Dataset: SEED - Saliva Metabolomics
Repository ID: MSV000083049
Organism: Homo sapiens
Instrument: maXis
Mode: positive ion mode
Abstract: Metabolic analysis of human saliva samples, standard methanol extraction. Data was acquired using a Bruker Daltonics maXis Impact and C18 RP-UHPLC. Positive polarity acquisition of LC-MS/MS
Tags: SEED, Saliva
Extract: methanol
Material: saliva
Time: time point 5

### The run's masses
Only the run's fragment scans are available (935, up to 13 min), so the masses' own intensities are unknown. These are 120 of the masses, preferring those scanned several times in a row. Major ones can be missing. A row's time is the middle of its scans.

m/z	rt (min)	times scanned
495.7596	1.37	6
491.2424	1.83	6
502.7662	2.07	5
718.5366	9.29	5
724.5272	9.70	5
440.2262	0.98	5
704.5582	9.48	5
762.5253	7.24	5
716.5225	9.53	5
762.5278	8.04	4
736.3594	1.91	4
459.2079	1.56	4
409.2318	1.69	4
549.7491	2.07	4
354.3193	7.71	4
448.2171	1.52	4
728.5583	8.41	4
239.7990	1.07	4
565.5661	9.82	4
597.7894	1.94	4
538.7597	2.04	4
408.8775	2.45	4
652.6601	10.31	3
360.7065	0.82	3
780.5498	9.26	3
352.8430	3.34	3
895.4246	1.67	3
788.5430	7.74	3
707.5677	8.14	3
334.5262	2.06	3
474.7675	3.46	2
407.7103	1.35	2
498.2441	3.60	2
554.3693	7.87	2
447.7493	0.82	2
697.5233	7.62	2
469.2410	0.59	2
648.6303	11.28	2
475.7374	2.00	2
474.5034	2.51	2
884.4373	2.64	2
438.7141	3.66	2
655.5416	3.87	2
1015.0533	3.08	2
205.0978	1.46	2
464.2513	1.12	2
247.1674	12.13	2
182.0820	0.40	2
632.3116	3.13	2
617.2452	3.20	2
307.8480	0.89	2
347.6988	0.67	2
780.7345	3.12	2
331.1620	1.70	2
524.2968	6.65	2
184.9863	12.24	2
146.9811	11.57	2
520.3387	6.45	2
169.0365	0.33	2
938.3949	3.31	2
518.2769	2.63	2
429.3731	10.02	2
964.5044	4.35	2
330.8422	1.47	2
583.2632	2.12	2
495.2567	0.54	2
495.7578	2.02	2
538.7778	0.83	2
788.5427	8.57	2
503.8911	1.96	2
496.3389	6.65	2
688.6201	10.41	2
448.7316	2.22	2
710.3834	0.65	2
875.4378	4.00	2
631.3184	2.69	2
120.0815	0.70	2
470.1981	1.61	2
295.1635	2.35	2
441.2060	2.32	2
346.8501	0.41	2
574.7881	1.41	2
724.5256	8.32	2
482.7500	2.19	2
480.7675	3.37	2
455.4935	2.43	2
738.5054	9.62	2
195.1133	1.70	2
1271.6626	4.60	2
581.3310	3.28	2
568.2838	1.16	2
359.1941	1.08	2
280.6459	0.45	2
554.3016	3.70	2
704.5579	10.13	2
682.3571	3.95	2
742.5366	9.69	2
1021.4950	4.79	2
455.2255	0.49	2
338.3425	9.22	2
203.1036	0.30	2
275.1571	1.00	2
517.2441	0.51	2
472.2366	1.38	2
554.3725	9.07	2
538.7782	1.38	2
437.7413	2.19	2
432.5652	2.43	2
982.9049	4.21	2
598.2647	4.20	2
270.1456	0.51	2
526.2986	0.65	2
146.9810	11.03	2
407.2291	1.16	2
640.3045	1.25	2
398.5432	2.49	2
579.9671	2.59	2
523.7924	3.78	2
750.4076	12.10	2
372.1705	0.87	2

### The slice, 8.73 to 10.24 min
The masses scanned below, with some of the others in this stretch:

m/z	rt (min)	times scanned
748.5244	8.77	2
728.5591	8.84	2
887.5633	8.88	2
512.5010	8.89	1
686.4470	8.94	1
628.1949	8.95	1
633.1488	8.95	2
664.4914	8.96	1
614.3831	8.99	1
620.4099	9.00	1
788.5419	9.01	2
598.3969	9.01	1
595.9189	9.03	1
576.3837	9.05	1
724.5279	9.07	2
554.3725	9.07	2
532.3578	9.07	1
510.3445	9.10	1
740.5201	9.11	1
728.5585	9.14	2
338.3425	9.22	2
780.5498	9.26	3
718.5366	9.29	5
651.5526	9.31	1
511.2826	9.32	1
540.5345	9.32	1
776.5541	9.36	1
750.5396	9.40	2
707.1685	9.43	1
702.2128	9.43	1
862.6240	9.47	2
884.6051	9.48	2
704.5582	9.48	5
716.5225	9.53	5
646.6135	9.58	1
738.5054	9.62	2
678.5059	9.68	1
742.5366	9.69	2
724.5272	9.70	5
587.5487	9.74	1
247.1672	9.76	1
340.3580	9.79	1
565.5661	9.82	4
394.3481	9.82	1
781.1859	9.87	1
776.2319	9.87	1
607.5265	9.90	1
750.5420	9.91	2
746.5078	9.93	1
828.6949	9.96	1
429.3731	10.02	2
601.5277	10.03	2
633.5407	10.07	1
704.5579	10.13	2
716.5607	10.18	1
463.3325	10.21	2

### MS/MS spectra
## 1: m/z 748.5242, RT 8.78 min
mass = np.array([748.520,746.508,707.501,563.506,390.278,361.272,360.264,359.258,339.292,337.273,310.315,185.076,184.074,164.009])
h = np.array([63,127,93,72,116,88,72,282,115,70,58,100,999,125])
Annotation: Best ion formula, uncertain: C43H75NO7P+. Class: Glycerophospholipids.
Peaks: 184.074 C5H15NO4P+ | 310.315 C20H40NO+ | 337.273 C21H37O3+ | 339.292 C21H39O3+ | 359.258 C23H35O3+ | 361.272 C23H37O3+ | 563.506 C36H67O4+ | 707.501 C41H72O7P+ loss of C2H3N

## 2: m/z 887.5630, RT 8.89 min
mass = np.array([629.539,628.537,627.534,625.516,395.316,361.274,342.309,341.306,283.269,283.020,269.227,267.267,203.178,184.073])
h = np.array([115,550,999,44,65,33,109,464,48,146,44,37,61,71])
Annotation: Likely formula C47H83O13P ([M+H]+, ion C47H84O13P+). Class: Glycerophospholipids.
Peaks: 203.178 C15H23+ | 269.227 C20H29+ | 283.020 C8H12O9P+ | 341.306 C21H41O3+ | 395.316 C24H43O4+

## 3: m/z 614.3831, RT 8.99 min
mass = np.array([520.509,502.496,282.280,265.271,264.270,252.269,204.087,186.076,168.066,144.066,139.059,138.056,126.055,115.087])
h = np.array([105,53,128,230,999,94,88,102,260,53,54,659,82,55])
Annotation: Small ions: 115.087 C5H11N2O+. Ranked ion formulas (unconfirmed): C39H52NO5+, score 0.09.

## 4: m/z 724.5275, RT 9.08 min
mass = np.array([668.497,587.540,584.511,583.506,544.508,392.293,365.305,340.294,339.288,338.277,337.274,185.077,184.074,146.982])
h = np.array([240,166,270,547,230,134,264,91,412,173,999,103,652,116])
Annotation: Best ion formula, uncertain: C41H75NO7P+. Class: Glycerophospholipids. This scan alone may not settle the call.
Peaks: 184.074 C5H15NO4P+ | 337.274 C21H37O3+ | 339.288 C21H39O3+ | 365.305 C23H41O3+ | 668.497 C38H71NO6P+ loss of C3H4O

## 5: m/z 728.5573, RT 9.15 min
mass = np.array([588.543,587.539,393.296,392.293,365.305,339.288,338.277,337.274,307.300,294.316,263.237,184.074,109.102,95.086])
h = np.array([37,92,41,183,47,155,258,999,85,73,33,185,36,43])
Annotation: Composition C41H79NO7P+; not identified further. Class: Glycerophospholipids. This scan alone may not settle the call.
Peaks: 95.086 C7H11+ | 184.074 C5H15NO4P+ | 294.316 C20H40N+ | 307.300 C21H39O+ | 337.274 C21H37O3+ | 339.288 C21H39O3+ | 365.305 C23H41O3+ | 587.539 C39H71O3+

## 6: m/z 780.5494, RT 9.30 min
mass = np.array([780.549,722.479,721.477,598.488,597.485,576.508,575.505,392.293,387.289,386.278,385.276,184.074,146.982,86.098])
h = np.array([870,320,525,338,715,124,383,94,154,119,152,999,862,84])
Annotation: Best ion formula, uncertain: C42H80NNaO8P+. This scan alone may not settle the call.
Peaks: 86.098 C5H12N+ | 146.982 C2H5NaO4P+ | 386.278 C19H42NNaO3P+ | 721.477 C39H71NaO8P+ loss of C3H9N | 722.479 C38H70NNaO8P+ loss of C4H10 | 780.549 C42H80NNaO8P+ (precursor)

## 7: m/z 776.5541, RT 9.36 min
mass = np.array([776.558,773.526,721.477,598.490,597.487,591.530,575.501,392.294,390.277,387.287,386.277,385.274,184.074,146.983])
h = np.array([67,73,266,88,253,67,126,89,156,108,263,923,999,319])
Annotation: Best ion formula, uncertain: C45H79NO7P+.
Peaks: 184.074 C5H15NO4P+ | 387.287 C25H39O3+ | 776.558 C45H79NO7P+ (precursor)

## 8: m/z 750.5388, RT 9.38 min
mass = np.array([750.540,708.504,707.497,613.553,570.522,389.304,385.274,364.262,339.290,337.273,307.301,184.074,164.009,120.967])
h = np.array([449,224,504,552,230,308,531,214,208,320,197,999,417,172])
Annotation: Best ion formula, uncertain: C41H78NNaO7P+. This ion alone may not settle the call.
Peaks: 164.009 C2H8NNaO4P+ | 707.497 C39H73NaO7P+ loss of C2H5N | 708.504 C38H72NNaO7P+ loss of C3H6 | 750.540 C41H78NNaO7P+ (precursor)

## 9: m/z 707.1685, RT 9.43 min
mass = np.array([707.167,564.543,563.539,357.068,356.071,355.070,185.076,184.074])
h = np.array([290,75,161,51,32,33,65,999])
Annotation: Reads as siloxane background ion. This scan alone may not settle the call.

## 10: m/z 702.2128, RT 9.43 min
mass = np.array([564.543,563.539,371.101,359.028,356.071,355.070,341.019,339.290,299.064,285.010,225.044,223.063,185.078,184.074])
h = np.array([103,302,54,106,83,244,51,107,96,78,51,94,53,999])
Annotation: Reads as siloxane background ion.

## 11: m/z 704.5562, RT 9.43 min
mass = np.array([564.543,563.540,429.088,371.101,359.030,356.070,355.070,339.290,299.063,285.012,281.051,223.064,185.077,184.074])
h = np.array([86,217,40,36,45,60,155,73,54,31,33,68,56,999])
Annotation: Best ion formula, uncertain: C39H79NO7P+. Class: Glycerophospholipids.
Peaks: 184.074 C5H15NO4P+ | 339.290 C21H39O3+ | 563.540 C37H71O3+

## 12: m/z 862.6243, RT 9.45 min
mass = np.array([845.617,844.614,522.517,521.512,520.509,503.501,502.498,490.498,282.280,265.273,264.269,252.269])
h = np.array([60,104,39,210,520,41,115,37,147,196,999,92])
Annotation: C46H87NO13, seen as [M+H]+: Hex2Cer 18:1;O2/16:0. (dihexosylceramide).
Peaks: 252.269 C17H34N+ | 264.269 C18H34N+ | 282.280 C18H36NO+ | 490.498 C33H64NO+ | 502.498 C34H64NO+ | 520.509 C34H66NO2+ | 844.614 C46H86NO12+ loss of H2O

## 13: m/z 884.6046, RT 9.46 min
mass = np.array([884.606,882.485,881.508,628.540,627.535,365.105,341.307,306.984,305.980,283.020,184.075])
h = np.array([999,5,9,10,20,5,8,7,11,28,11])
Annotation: Elutes with scan 12, and the two masses fit one molecule, C46H87NO13, as [M+H]+ there and [M+Na]+ here. Without that clue: Likely formula C48H86NO11P ([M+H]+, ion C48H87NO11P+). This scan alone may not settle the call.
Peaks: 341.307 C21H41O3+ | 884.606 C48H87NO11P+ (precursor)

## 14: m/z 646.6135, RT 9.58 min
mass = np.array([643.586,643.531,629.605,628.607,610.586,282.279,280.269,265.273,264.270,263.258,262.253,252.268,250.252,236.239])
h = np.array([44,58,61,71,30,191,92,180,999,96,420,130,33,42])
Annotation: Level 3: Cer 42:3;O2 | C42H79NO3 | [M+H]+.
Peaks: 236.239 C16H30N+ | 252.268 C17H34N+ | 262.253 C18H32N+ | 264.270 C18H34N+ | 282.279 C18H36NO+ | 628.607 C42H78NO2+ loss of H2O

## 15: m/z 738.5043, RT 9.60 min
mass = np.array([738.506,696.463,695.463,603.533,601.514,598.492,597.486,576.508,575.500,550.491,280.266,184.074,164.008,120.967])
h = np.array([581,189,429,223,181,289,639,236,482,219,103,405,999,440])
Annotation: Composition C39H74NNaO8P+; not identified further. Class: Glycerophospholipids.
Peaks: 164.008 C2H8NNaO4P+ | 280.266 C18H34NO+ | 597.486 C37H66NaO4+ | 695.463 C37H69NaO8P+ loss of C2H5N | 696.463 C36H68NNaO8P+ loss of C3H6 | 738.506 C39H74NNaO8P+ (precursor)

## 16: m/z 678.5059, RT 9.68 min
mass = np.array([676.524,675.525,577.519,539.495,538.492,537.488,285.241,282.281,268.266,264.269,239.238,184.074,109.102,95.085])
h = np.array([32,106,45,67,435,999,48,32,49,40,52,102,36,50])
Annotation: Composition C36H73NO8P+; not identified further. Class: Glycerophospholipids.
Peaks: 95.085 C7H11+ | 184.074 C5H15NO4P+ | 239.238 C16H31O+ | 264.269 C18H34N+ | 268.266 C17H34NO+ | 285.241 C17H33O3+ | 537.488 C34H65O4+

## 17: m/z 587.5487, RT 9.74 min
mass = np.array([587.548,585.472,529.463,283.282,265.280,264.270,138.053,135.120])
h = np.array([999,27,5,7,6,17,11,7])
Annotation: Composition C36H72N2NaO2+; not identified further. This ion alone may not settle the call.

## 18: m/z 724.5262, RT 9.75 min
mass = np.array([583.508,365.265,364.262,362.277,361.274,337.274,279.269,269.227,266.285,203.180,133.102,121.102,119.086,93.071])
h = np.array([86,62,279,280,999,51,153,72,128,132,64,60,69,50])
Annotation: Tentatively the lipid PE O-36:5 (C41H74NO7P, [M+H]+).
Peaks: 93.071 C7H9+ | 119.086 C9H11+ | 121.102 C9H13+ | 133.102 C10H13+ | 203.180 C15H23+ | 266.285 C18H36N+ | 269.227 C20H29+ | 279.269 C19H35O+ | 337.274 C21H37O3+ | 361.274 C23H37O3+ | 583.508 C39H67O3+

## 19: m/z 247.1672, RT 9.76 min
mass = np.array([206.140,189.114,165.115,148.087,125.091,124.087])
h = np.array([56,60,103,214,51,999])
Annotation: Best ion formula, uncertain: C12H19N6+.
Peaks: 124.087 C6H10N3+ | 148.087 C8H10N3+ loss of C4H9N3 | 165.115 C8H13N4+ loss of C4H6N2 | 189.114 C10H13N4+ loss of C2H6N2 | 206.140 C10H16N5+ loss of C2H3N

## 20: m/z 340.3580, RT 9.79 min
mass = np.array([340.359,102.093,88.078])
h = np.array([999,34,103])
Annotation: Likely formula C22H45NO ([M+H]+, ion C22H46NO+).
Peaks: 88.078 C4H10NO+ | 102.093 C5H12NO+ | 340.359 C22H46NO+ (precursor)
Possible structures for C22H45NO [M+H]+ (probability): Docosanamide, CCCCCCCCCCCCCCCCCCCCCC(N)=O, p=36% | 4-octadecylmorpholine, CCCCCCCCCCCCCCCCCCN1CCOCC1, p=7% | none of these, p=57%

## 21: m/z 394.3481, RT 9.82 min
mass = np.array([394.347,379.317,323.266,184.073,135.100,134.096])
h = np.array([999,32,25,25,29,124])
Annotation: Tentatively DODPA, CC(C)(C)CC(C)(C)c1ccc(Nc2ccc(C(C)(C)CC(C)(C)C)cc2)cc1 or a related isomer (C28H43N, [M+H]+).
Peaks: 134.096 C9H12N+ | 394.347 C28H44N+ (precursor)
Possible structures for C28H43N [M+H]+ (probability): DODPA, CC(C)(C)CC(C)(C)c1ccc(Nc2ccc(C(C)(C)CC(C)(C)C)cc2)cc1, p=46% | none of these, p=54%

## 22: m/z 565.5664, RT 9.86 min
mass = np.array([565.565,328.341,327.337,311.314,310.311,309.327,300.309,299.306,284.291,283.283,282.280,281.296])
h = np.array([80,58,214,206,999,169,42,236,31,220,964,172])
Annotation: [M+H]+ of C36H72N2O2; probably N-[2-(hexadecanoylamino)ethyl]octadecanamide, CCCCCCCCCCCCCCCCCC(=O)NCCNC(=O)CCCCCCCCCCCCCCC or a near isomer. Class: Fatty Acyls.
Peaks: 281.296 C18H37N2+ | 282.280 C18H36NO+ | 299.306 C18H39N2O+ | 309.327 C20H41N2+ | 310.311 C20H40NO+ | 327.337 C20H43N2O+ | 565.565 C36H73N2O2+ (precursor)

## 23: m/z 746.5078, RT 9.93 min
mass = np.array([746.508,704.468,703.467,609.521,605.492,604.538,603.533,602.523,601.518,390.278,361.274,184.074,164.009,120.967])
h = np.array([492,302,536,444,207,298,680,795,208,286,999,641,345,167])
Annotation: Best ion formula, uncertain: C41H74NNaO7P+.
Peaks: 120.967 C2H2O4P+ | 164.009 C2H8NNaO4P+ | 605.492 C39H66NaO3+ | 703.467 C39H69NaO7P+ loss of C2H5N | 704.468 C38H68NNaO7P+ loss of C3H6 | 746.508 C41H74NNaO7P+ (precursor)

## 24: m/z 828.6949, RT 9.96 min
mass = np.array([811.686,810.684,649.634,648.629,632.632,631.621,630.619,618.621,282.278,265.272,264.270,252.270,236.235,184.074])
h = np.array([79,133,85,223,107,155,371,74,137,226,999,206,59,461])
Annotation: Mass differences fit H2O to 810.684, C6H12O6 to 648.629.

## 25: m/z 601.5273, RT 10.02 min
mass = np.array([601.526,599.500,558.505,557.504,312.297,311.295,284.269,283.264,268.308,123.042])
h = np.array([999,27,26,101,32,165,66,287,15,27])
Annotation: Reads as inorganic or metal-containing ion. This scan alone may not settle the call.

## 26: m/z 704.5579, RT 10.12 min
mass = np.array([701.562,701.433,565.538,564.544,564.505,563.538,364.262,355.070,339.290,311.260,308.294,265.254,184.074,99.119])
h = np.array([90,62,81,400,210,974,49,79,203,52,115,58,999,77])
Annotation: Best ion formula, uncertain: C39H79NO7P+. Class: Glycerophospholipids.
Peaks: 99.119 C7H15+ | 184.074 C5H15NO4P+ | 265.254 C18H33O+ | 308.294 C20H38NO+ | 311.260 C19H35O3+ | 339.290 C21H39O3+ | 563.538 C37H71O3+

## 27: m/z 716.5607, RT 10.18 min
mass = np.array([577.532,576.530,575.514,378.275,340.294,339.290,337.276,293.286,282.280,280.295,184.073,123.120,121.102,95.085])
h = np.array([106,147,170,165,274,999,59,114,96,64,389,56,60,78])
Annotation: Composition C40H79NO7P+; not identified further. Class: Glycerophospholipids.
Peaks: 95.085 C7H11+ | 121.102 C9H13+ | 184.073 C5H15NO4P+ | 282.280 C18H36NO+ | 293.286 C20H37O+ | 337.276 C21H37O3+ | 339.290 C21H39O3+ | 378.275 C19H41NO4P+ | 577.532 C34H74O4P+

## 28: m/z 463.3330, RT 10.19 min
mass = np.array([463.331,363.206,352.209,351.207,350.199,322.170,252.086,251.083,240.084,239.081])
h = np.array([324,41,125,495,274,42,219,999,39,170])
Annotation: Tentatively 1,4-bis(octylamino)anthracene-9,10-dione, CCCCCCCCNc1ccc(NCCCCCCCC)c2c1C(=O)c1ccccc1C2=O or a related isomer (C30H42N2O2, [M+H]+). Class: Anthracenes.
Peaks: 239.081 C14H11N2O2+ | 251.083 C15H11N2O2+ | 351.207 C22H27N2O2+ | 363.206 C23H27N2O2+ | 463.331 C30H43N2O2+ (precursor)
Possible structures for C30H42N2O2 [M+H]+ (probability): 1,4-bis(octylamino)anthracene-9,10-dione, CCCCCCCCNc1ccc(NCCCCCCCC)c2c1C(=O)c1ccccc1C2=O, p=26% | 1,4-bis(2-ethylhexylamino)anthracene-9,10-dione, CCCCC(CC)CNc1ccc(NCC(CC)CCCC)c2c1C(=O)c1ccccc1C2=O, p=26% | none of these, p=48%

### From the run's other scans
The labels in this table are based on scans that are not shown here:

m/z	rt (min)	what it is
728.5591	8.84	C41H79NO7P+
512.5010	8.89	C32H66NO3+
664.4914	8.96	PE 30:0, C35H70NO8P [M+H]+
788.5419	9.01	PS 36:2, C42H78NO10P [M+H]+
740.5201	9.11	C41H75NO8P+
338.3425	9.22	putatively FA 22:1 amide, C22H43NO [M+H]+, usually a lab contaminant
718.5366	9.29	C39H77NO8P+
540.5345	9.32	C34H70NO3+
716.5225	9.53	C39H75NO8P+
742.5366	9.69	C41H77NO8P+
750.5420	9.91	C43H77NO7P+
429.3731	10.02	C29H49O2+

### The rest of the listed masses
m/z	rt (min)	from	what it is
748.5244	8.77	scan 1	tentatively C43H75NO7P+
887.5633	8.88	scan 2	probably C47H83O13P [M+H]+
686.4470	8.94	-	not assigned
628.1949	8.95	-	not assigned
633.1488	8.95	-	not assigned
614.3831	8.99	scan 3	not assigned
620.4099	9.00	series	probably a PEG-type polymer or detergent, one of a series with steps of C2H4O
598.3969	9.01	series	probably a PEG-type polymer or detergent, one of a series with steps of C2H4O
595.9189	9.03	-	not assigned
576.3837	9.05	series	probably a PEG-type polymer or detergent, one of a series with steps of C2H4O
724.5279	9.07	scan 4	tentatively C41H75NO7P+
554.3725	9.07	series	probably a PEG-type polymer or detergent, one of a series with steps of C2H4O
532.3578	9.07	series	probably a PEG-type polymer or detergent, one of a series with steps of C2H4O
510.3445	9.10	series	probably a PEG-type polymer or detergent, one of a series with steps of C2H4O
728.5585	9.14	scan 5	probably C41H79NO7P+
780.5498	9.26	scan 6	tentatively C42H80NNaO8P+
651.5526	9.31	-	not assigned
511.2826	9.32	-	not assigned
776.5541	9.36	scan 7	tentatively C45H79NO7P+
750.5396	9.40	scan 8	tentatively C41H78NNaO7P+
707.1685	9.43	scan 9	probably a siloxane background ion
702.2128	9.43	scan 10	probably a siloxane background ion
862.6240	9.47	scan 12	putatively Hex2Cer 18:1;O2/16:0, C46H87NO13 [M+H]+
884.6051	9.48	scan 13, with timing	probably C48H86NO11P [M+H]+, though it may just be [M+Na]+ of the molecule that gives 862.6240 (putatively Hex2Cer 18:1;O2/16:0)
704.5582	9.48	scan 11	tentatively C39H79NO7P+
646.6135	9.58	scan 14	Cer 42:3;O2, C42H79NO3 [M+H]+
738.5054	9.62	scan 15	C39H74NNaO8P+
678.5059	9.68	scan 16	C36H73NO8P+
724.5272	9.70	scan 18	tentatively PE O-36:5, C41H74NO7P [M+H]+
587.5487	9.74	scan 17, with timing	probably [M+Na]+ of the molecule that gives 565.5661 (likely N-[2-(hexadecanoylamino)ethyl]octadecanamide or an isomer), usually a lab contaminant
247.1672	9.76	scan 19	tentatively C12H19N6+
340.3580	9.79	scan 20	probably C22H45NO [M+H]+
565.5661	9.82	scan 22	likely N-[2-(hexadecanoylamino)ethyl]octadecanamide or an isomer, C36H72N2O2 [M+H]+, usually a lab contaminant
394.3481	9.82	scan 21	tentatively DODPA or an isomer, C28H43N [M+H]+, usually a lab contaminant
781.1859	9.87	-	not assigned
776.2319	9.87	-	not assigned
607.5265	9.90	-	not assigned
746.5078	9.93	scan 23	tentatively C41H74NNaO7P+
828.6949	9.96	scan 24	not assigned
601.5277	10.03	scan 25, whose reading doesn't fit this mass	not assigned
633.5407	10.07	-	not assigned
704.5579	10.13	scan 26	tentatively C39H79NO7P+
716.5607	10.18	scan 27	C40H79NO7P+
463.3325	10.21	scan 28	tentatively 1,4-bis(octylamino)anthracene-9,10-dione or an isomer, C30H42N2O2 [M+H]+, usually a lab contaminant

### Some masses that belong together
- At 9.82 min, 2 masses probably come from one molecule, likely N-[2-(hexadecanoylamino)ethyl]octadecanamide or an isomer (C36H72N2O2), usually a lab contaminant: 565.5661 [M+H]+ and 587.5487 [M+Na]+.